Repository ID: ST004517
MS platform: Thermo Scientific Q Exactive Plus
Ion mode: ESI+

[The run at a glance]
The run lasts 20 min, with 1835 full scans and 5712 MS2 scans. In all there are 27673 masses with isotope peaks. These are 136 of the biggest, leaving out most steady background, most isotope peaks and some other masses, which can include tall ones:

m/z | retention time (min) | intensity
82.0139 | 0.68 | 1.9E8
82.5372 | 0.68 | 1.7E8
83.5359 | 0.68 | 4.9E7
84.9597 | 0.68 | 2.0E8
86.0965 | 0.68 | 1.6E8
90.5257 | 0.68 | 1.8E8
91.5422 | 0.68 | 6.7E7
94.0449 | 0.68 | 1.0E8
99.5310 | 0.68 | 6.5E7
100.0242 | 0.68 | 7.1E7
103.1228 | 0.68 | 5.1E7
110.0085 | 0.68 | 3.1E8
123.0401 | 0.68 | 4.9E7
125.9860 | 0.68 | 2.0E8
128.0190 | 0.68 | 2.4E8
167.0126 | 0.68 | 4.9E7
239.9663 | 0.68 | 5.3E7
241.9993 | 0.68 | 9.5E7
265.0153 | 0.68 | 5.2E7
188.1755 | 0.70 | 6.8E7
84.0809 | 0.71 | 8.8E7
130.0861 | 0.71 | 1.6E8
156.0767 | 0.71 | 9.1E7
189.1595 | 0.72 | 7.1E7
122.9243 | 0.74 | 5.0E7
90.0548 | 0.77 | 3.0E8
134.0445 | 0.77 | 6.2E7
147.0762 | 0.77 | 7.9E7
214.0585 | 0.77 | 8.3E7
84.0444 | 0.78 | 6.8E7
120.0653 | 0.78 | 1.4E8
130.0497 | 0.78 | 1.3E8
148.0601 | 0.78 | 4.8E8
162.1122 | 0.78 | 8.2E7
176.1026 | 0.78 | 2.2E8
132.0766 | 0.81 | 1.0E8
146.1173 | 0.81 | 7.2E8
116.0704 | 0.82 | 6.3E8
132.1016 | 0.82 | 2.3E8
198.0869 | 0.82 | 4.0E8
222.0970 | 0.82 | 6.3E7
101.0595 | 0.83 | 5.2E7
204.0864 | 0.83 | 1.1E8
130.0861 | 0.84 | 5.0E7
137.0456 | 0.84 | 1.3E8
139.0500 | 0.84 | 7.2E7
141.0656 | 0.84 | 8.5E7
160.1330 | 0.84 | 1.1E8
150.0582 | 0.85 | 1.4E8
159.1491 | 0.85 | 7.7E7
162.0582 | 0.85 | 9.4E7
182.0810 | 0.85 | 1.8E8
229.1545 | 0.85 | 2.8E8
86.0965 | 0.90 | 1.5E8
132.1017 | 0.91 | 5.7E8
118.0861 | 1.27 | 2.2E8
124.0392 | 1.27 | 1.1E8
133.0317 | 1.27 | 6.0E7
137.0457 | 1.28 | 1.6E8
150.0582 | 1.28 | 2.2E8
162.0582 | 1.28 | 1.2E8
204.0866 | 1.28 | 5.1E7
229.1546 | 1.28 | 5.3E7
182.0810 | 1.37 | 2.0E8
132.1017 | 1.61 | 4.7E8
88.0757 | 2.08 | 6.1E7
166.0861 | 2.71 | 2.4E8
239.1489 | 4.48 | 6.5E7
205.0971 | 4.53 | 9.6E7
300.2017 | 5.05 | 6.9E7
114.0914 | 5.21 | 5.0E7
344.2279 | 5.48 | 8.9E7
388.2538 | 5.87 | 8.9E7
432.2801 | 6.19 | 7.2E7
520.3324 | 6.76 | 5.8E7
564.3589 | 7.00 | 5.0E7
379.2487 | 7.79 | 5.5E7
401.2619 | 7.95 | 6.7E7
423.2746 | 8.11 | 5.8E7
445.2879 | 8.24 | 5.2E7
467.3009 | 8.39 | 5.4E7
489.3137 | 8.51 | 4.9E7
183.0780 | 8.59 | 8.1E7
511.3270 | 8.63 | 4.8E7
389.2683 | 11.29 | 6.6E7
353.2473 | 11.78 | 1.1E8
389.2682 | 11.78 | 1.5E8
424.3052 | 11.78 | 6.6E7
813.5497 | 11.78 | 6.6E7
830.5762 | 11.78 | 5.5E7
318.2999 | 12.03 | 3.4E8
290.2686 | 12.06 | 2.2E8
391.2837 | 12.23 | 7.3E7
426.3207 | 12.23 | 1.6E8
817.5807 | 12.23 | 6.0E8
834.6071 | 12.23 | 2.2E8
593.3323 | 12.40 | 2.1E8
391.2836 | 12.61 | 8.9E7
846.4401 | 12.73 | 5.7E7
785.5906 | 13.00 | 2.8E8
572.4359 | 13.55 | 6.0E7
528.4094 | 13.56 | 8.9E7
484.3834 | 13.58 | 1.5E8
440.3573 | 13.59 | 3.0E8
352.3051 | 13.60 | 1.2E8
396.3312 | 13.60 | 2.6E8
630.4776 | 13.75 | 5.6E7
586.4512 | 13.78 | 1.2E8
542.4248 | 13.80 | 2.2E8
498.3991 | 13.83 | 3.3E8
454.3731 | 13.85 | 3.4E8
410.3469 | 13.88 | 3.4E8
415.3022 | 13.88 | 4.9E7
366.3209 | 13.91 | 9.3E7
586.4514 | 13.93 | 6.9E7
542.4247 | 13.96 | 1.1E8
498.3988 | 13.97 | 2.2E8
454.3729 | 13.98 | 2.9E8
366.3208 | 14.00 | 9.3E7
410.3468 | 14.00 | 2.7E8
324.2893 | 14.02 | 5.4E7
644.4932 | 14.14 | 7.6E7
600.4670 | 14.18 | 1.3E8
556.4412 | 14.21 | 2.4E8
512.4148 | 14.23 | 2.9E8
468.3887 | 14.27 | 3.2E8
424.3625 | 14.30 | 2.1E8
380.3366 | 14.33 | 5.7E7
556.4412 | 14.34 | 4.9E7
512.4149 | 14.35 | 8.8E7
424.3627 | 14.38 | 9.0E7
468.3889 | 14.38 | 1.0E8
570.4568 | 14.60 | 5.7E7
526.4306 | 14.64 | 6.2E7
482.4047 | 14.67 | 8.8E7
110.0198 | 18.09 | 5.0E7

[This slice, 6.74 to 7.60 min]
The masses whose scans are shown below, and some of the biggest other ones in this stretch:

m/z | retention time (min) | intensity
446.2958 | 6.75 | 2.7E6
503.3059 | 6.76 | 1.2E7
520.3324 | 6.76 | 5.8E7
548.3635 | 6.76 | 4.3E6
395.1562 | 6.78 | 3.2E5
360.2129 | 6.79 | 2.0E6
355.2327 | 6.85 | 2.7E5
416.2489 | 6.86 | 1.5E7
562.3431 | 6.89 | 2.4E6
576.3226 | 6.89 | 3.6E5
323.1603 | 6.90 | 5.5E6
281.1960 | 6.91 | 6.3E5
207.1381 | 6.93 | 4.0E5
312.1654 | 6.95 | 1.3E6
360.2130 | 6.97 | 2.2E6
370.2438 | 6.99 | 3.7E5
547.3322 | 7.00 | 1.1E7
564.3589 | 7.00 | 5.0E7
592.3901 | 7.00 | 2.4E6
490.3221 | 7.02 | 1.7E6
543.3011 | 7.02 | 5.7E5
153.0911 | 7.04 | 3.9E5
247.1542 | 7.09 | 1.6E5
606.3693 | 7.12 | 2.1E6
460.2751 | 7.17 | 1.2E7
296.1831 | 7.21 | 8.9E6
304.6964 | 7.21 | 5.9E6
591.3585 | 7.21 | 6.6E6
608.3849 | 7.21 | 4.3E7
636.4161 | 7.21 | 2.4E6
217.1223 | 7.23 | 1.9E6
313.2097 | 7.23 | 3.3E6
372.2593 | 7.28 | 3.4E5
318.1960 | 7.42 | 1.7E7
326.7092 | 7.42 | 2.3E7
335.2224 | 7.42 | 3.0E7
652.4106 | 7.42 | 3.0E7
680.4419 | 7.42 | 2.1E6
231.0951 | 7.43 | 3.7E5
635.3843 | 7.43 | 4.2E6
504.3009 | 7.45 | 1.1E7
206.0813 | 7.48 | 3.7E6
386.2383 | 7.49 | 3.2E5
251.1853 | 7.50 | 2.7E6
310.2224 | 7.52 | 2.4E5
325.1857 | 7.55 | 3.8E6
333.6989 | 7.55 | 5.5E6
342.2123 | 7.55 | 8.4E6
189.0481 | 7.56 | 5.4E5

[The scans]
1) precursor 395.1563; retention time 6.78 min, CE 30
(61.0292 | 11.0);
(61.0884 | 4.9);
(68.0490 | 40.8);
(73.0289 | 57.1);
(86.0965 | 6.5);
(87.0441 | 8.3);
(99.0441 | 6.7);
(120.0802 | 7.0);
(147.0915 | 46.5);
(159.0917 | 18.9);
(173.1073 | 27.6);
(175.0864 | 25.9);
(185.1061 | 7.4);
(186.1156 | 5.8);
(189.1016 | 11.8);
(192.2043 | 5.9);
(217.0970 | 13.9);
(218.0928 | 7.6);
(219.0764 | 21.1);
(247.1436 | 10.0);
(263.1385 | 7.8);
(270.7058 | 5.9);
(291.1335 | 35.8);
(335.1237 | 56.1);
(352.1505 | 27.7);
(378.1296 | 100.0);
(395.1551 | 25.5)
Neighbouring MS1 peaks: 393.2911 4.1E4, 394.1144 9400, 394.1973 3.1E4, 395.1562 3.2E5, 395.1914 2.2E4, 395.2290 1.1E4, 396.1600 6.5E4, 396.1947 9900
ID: Assigned ions: 378.1296 C17H20N3O7+, 335.1237 C16H19N2O6+, 147.0915 C9H11N2+, 73.0289 C3H5O2+. Best ion formula, uncertain: C17H23N4O7+.

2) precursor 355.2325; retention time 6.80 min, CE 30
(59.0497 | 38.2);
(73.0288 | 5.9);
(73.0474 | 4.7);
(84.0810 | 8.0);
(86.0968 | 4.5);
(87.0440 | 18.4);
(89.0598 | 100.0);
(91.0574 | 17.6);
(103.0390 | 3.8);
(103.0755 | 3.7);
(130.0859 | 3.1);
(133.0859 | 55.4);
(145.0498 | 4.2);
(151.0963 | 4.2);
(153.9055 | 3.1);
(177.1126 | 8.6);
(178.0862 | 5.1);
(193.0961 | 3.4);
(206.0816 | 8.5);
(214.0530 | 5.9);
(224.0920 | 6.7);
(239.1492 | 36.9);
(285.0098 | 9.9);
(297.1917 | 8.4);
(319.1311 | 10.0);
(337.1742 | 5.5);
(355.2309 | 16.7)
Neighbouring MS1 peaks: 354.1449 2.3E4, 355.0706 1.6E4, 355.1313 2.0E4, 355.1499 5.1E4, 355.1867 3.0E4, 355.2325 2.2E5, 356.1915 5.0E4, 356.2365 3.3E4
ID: Fragment formulas: 239.1492 C10H23O6+, 89.0598 C4H9O2+, 59.0497 C3H7O+. C16H35O8+; most likely C16H34O8 as [M+H]+. No structure assigned. Class: Organooxygen compounds.
Possible structures for C16H34O8 [M+H]+ (probability):
  0.23 COCCOCCOCCOCCOCCOCCOCCOC
  0.05 COCCOCCOCCOCCOCCOCCOCCCO
  0.72 other

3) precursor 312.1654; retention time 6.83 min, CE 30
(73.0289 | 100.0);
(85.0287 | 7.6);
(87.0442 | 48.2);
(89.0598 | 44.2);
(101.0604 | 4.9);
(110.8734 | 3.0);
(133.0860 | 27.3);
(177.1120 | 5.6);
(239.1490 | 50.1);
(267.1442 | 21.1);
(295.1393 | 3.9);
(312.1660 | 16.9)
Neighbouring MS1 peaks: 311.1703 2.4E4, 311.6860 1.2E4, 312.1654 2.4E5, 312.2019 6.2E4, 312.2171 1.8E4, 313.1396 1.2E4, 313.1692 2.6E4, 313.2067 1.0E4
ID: Fragment formulas: 239.1490 C10H23O6+, 73.0289 C3H5O2+. C12H26NO8+; most likely C12H22O8 as [M+NH4]+. No structure assigned. Class: Carboxylic acids and derivatives.
Possible structures for C12H22O8 [M+NH4]+ (probability):
  0.18 O=COCCOCCOCCOCCOCCOC=O (in silico)
  0.82 other

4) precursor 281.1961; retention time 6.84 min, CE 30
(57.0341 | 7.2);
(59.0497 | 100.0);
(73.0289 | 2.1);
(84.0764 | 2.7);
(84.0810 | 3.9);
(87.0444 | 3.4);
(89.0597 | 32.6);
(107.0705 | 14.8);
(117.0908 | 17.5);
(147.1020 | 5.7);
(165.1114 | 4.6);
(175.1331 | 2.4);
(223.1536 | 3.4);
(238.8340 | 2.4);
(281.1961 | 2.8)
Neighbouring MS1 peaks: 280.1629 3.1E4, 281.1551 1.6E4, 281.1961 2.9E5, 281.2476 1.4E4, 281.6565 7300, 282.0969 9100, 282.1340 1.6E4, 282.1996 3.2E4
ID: C13H29O6+; most likely C13H28O6 as [M+H]+. No structure assigned.
Possible structures for C13H28O6 [M+H]+ (probability):
  0.35 COCC(O)COC(C)COC(C)COC(C)CO
  0.65 other

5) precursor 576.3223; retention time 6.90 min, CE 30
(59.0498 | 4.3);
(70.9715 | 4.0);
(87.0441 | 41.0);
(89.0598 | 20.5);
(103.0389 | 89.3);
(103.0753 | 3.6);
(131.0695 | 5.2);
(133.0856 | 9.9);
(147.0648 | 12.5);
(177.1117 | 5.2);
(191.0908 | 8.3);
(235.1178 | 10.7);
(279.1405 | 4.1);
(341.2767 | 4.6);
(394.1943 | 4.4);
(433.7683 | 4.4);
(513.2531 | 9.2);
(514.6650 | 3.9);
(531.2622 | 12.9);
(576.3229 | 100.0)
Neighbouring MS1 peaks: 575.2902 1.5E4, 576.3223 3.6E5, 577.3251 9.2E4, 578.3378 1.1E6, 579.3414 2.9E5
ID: Assigned ions: 147.0648 C6H11O4+, 103.0389 C4H7O3+, 89.0598 C4H9O2+, 87.0441 C4H7O2+. C24H50NO14+; most likely C24H46O14 as [M+NH4]+. No structure assigned. Class: Carboxylic acids and derivatives.
Possible structures for C24H46O14 [M+NH4]+ (probability):
  0.14 COC(=O)CCOCCOCCOCCOCCOCCOCCOCCOCCOCCOCC(=O)O
  0.14 O=CCOCCOCCOCCOCCOCCOCCOCCOCCOCCOCCOCC(=O)O
  0.14 CC(=O)OCCOCCOCCOCCOCCOCCOCCOCCOCCOCCOCC(=O)O
  0.04 COC(=O)COCCOCCOCCOCCOCCOCCOCCOCCOCCOCC(=O)OC
  0.54 other

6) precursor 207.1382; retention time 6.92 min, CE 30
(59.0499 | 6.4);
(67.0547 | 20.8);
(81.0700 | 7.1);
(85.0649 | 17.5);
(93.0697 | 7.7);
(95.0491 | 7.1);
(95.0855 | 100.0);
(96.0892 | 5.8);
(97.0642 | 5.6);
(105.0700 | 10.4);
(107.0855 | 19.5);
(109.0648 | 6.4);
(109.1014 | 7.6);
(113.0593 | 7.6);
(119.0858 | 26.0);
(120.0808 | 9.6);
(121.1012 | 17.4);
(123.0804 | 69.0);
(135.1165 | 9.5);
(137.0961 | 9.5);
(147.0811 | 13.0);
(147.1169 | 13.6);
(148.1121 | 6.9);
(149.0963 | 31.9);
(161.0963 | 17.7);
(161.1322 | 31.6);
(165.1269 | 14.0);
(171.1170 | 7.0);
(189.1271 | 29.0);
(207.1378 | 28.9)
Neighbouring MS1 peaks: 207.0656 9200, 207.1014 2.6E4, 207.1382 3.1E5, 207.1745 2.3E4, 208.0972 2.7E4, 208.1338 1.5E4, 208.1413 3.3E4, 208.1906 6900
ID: Composition C13H19O2+; not identified further.
Possible structures for C13H18O2 [M+H]+ (probability):
  0.06 4-Oxo-b-ionone, CC(=O)C=CC1=C(C)C(=O)CCC1(C)C
  0.05 3,5,5-trimethyl-4-[(E)-3-oxobut-1-enyl]cyclohex-2-en-1-one, CC(=O)C=CC1C(C)=CC(=O)CC1(C)C
  0.89 other

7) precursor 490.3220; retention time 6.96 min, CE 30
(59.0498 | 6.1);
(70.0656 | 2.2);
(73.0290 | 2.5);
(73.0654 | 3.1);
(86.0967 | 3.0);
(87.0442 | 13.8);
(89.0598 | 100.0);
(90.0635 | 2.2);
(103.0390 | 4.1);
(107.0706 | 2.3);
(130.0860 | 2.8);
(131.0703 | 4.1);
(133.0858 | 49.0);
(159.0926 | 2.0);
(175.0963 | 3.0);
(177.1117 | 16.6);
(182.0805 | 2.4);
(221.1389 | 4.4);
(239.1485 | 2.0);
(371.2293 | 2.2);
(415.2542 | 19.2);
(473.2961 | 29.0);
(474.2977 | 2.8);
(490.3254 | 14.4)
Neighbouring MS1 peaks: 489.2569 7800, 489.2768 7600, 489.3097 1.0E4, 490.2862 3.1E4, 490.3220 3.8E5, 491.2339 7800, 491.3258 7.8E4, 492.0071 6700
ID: C21H48NO11+; most likely C21H44O11 as [M+NH4]+. No structure assigned.

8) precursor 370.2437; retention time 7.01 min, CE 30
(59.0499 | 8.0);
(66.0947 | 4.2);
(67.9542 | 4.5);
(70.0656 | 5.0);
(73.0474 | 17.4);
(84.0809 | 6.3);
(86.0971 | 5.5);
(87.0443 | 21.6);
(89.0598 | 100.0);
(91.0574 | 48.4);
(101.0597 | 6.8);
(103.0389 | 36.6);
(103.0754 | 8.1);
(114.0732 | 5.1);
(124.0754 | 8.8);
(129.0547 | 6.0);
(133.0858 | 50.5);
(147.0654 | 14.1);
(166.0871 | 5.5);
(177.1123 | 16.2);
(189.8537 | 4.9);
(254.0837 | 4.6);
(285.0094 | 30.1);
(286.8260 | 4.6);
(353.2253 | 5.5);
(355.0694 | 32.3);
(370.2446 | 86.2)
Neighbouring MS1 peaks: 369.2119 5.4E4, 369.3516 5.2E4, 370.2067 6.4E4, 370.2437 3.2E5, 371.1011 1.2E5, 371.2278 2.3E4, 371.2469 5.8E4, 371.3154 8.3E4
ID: Best ion formula, uncertain: C16H36NO8+. The call may need more than this one scan.

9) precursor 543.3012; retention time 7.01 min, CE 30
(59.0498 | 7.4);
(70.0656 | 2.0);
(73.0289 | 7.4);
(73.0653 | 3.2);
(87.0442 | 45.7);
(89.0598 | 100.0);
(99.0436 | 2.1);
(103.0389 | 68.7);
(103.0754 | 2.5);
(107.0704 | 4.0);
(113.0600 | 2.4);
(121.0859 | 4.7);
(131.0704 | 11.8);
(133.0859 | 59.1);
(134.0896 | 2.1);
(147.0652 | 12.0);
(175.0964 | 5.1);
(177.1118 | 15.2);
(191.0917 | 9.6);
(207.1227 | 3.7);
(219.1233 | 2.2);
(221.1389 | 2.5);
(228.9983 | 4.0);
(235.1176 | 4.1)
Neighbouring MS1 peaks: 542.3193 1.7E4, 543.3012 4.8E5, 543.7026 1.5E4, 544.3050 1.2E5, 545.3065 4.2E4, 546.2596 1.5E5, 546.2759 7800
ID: Peaks explained: 103.0389 C4H7O3+, 89.0598 C4H9O2+. Composition C24H47O13+; not identified further.
Possible structures for C24H46O13 [M+H]+ (probability):
  0.14 CC(C)(C)OC(=O)COCCOCCOCCOCCOCCOCCOCCOCCOCC(=O)O
  0.86 other

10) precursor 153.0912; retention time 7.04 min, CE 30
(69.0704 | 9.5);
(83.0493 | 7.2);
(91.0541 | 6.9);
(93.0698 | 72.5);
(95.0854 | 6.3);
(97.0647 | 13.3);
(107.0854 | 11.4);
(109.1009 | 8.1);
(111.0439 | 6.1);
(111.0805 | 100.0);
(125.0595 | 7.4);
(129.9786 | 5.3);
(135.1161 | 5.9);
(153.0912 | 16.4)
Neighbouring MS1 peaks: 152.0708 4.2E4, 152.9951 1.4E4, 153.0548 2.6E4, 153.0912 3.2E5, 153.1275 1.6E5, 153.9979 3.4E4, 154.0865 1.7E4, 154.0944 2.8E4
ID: Precursor loses C2H2O to 111.0805, CH2O2 to 107.0854, C2H4O2 to 93.0698. Composition C9H13O2+; not identified further. This scan alone may not settle the call.

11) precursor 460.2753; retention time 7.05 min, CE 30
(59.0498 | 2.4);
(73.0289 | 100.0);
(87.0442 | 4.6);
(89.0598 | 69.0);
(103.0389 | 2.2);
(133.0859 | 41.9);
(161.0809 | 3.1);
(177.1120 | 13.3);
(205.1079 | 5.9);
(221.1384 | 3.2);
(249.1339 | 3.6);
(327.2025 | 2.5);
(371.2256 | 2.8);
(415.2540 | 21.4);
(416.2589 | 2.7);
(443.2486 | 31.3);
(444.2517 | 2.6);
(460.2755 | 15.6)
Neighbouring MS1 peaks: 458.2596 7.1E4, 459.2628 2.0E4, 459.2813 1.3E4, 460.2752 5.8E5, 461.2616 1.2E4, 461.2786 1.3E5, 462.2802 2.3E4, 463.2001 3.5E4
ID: C19H42NO11+; most likely C19H38O11 as [M+NH4]+. No structure assigned.
Possible structures for C19H38O11 [M+NH4]+ (probability):
  0.21 O=COCCOCCOCCOCCOCCOCCOCCOCCOCCO (in silico)
  0.79 other

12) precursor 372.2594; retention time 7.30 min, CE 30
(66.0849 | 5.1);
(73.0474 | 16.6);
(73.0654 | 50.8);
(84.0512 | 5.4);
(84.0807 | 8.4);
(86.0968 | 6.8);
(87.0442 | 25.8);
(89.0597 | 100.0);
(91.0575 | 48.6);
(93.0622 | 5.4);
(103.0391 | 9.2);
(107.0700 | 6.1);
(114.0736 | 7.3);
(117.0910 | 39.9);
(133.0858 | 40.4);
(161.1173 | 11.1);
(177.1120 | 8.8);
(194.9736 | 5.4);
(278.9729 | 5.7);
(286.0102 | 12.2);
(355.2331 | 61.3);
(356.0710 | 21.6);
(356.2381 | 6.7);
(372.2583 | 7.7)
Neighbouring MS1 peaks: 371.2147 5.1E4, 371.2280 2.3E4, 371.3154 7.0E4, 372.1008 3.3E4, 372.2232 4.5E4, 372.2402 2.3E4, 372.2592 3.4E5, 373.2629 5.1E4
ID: Precursor loses NH3 to 355.2331. Assigned product ions: 355.2331 C16H35O8+, 89.0597 C4H9O2+, 73.0654 C4H9O+. [M+NH4]+ of C16H34O8; best candidate, uncertain: CCOCCOCCOCCOCCOCCOCCOCCO. Class: Organooxygen compounds.
Possible structures for C16H34O8 [M+NH4]+ (probability):
  0.69 CCOCCOCCOCCOCCOCCOCCOCCO
  0.31 other

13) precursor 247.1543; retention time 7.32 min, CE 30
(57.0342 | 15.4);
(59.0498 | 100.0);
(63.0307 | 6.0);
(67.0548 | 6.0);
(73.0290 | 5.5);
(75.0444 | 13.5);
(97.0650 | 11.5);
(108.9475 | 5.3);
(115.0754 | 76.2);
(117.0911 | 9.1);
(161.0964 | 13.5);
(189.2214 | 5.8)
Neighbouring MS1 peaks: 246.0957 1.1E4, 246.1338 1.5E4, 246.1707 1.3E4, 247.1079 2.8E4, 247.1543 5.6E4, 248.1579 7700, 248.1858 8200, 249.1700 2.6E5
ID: C12H23O5+; most likely C12H22O5 as [M+H]+. No structure assigned.

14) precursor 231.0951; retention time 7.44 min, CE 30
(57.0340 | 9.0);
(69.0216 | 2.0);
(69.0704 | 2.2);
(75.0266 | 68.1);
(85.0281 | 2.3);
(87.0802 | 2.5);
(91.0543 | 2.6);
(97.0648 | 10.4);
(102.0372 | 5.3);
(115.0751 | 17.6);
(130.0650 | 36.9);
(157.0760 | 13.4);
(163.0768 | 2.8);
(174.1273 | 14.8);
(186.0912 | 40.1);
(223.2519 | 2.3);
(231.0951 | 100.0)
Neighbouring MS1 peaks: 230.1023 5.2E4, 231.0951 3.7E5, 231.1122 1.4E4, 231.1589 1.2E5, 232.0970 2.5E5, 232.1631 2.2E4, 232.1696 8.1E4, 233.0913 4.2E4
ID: Fragments with one fitting formula: 157.0760 C10H9N2+, 130.0650 C9H8N+, 57.0340 C3H5O+.

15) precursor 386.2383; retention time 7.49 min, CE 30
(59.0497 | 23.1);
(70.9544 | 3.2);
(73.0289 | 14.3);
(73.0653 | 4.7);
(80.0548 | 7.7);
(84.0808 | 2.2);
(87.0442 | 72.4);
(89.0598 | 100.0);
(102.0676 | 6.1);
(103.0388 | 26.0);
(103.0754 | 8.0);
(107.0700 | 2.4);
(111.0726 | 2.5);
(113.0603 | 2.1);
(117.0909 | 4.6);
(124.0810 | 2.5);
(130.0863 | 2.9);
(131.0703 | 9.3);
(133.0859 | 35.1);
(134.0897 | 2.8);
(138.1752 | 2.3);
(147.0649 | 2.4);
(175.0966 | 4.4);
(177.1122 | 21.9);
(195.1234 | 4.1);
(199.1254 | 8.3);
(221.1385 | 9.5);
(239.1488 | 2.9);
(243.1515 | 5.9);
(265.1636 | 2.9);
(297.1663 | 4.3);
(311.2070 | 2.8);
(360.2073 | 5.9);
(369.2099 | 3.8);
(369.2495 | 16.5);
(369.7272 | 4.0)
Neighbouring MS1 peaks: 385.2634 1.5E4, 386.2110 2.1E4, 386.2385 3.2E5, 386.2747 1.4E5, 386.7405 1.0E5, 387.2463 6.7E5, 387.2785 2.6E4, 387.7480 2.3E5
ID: C16H36NO9+; most likely C16H32O9 as [M+NH4]+. No structure assigned. This scan alone may not settle the call.

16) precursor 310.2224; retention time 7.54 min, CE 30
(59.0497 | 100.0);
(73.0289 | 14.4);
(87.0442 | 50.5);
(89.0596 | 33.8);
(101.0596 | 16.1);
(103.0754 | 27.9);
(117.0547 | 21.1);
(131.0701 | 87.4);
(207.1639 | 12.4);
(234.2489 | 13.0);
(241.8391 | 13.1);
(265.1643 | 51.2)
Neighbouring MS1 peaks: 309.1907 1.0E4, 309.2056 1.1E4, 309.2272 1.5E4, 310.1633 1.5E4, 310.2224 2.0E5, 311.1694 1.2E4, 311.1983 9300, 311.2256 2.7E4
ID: Assigned product ions: 265.1643 C12H25O6+, 131.0701 C6H11O3+, 103.0754 C5H11O2+, 89.0596 C4H9O2+, 87.0442 C4H7O2+, 59.0497 C3H7O+. Composition C14H32NO6+; not identified further.

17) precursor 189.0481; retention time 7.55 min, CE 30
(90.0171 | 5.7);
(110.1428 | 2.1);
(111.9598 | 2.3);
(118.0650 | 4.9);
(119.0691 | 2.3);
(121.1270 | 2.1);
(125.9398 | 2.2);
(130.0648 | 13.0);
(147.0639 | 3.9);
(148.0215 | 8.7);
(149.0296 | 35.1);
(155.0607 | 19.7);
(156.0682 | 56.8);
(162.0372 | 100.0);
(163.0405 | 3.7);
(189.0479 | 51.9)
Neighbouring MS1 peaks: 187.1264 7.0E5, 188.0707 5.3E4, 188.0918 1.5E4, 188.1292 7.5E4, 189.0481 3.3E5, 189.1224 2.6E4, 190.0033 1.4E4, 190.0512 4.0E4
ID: C10H9N2S+; most likely C10H8N2S as [M+H]+. No structure assigned.

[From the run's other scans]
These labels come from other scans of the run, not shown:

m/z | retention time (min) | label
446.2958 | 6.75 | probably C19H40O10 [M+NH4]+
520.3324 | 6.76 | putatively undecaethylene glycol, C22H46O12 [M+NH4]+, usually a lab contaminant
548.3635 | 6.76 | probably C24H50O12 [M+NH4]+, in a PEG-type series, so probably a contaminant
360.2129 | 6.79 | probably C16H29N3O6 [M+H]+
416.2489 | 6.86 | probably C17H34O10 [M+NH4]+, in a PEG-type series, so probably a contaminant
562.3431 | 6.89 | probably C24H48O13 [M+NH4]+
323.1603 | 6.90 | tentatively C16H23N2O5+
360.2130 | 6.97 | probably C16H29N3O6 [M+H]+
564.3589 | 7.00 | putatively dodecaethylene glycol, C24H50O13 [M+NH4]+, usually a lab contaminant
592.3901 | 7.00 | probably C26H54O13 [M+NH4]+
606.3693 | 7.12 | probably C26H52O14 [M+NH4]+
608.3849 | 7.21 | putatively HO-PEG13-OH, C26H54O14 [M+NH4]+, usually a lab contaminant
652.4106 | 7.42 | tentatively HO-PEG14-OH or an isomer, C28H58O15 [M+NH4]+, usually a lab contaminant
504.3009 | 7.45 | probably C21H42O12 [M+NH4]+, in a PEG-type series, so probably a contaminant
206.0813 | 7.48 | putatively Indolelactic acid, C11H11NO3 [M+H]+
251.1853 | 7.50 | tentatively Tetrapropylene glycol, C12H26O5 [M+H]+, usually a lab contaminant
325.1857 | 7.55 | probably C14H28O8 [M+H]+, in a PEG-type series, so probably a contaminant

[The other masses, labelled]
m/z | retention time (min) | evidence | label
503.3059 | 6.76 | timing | probably [M+H]+ of the molecule that gives 520.3324 (putatively undecaethylene glycol), usually a lab contaminant
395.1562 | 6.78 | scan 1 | tentatively C17H23N4O7+
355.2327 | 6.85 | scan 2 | probably C16H34O8 [M+H]+
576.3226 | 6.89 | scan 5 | probably C24H46O14 [M+NH4]+
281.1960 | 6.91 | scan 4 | probably C13H28O6 [M+H]+
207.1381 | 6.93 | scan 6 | C13H19O2+
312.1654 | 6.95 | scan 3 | probably C12H22O8 [M+NH4]+
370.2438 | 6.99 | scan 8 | tentatively C16H36NO8+
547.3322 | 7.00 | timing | probably [M+H]+ of the molecule that gives 564.3589 (putatively dodecaethylene glycol), usually a lab contaminant
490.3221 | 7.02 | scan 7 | probably C21H44O11 [M+NH4]+
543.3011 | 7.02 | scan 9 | C24H47O13+
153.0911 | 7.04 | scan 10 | probably C9H13O2+
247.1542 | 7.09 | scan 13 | probably C12H22O5 [M+H]+
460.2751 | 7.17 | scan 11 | probably C19H38O11 [M+NH4]+, in a PEG-type series, so probably a contaminant
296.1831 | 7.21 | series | likely an ethoxylated polymer, in a series with steps of C2H4O
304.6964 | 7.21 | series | likely an ethoxylated polymer, in a series with steps of C2H4O
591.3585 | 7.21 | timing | probably [M+H]+ of the molecule that gives 608.3849 (putatively HO-PEG13-OH), usually a lab contaminant
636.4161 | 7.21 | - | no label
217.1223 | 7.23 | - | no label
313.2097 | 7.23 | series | likely an ethoxylated polymer, in a series with steps of C2H4O
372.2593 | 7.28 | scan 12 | tentatively CCOCCOCCOCCOCCOCCOCCOCCO, C16H34O8 [M+NH4]+, usually a lab contaminant
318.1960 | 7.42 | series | likely an ethoxylated polymer, in a series with steps of C2H4O
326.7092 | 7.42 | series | likely an ethoxylated polymer, in a series with steps of C2H4O
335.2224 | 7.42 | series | likely an ethoxylated polymer, in a series with steps of C2H4O
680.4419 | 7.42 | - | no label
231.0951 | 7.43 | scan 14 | no label
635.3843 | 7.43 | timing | probably [M+H]+ of the molecule that gives 652.4106 (tentatively HO-PEG14-OH or an isomer), usually a lab contaminant
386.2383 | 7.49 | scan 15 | probably C16H32O9 [M+NH4]+
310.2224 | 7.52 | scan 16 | C14H32NO6+
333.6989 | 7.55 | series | likely an ethoxylated polymer, in a series with steps of C2H4O
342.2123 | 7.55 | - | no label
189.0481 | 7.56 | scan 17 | probably C10H8N2S [M+H]+

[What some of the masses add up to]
- At 6.76 min, 2 masses probably come from one molecule, putatively undecaethylene glycol (C22H46O12), usually a lab contaminant: 520.3324 [M+NH4]+ and 503.3059 [M+H]+.
- At 7.00 min, 2 masses probably come from one molecule, putatively dodecaethylene glycol (C24H50O13), usually a lab contaminant: 564.3589 [M+NH4]+ and 547.3322 [M+H]+.
- At 7.21 min, 2 masses probably come from one molecule, putatively HO-PEG13-OH (C26H54O14), usually a lab contaminant: 608.3849 [M+NH4]+ and 591.3585 [M+H]+.
- At 7.42 min, 2 masses probably come from one molecule, tentatively HO-PEG14-OH or an isomer (C28H58O15), usually a lab contaminant: 652.4106 [M+NH4]+ and 635.3843 [M+H]+.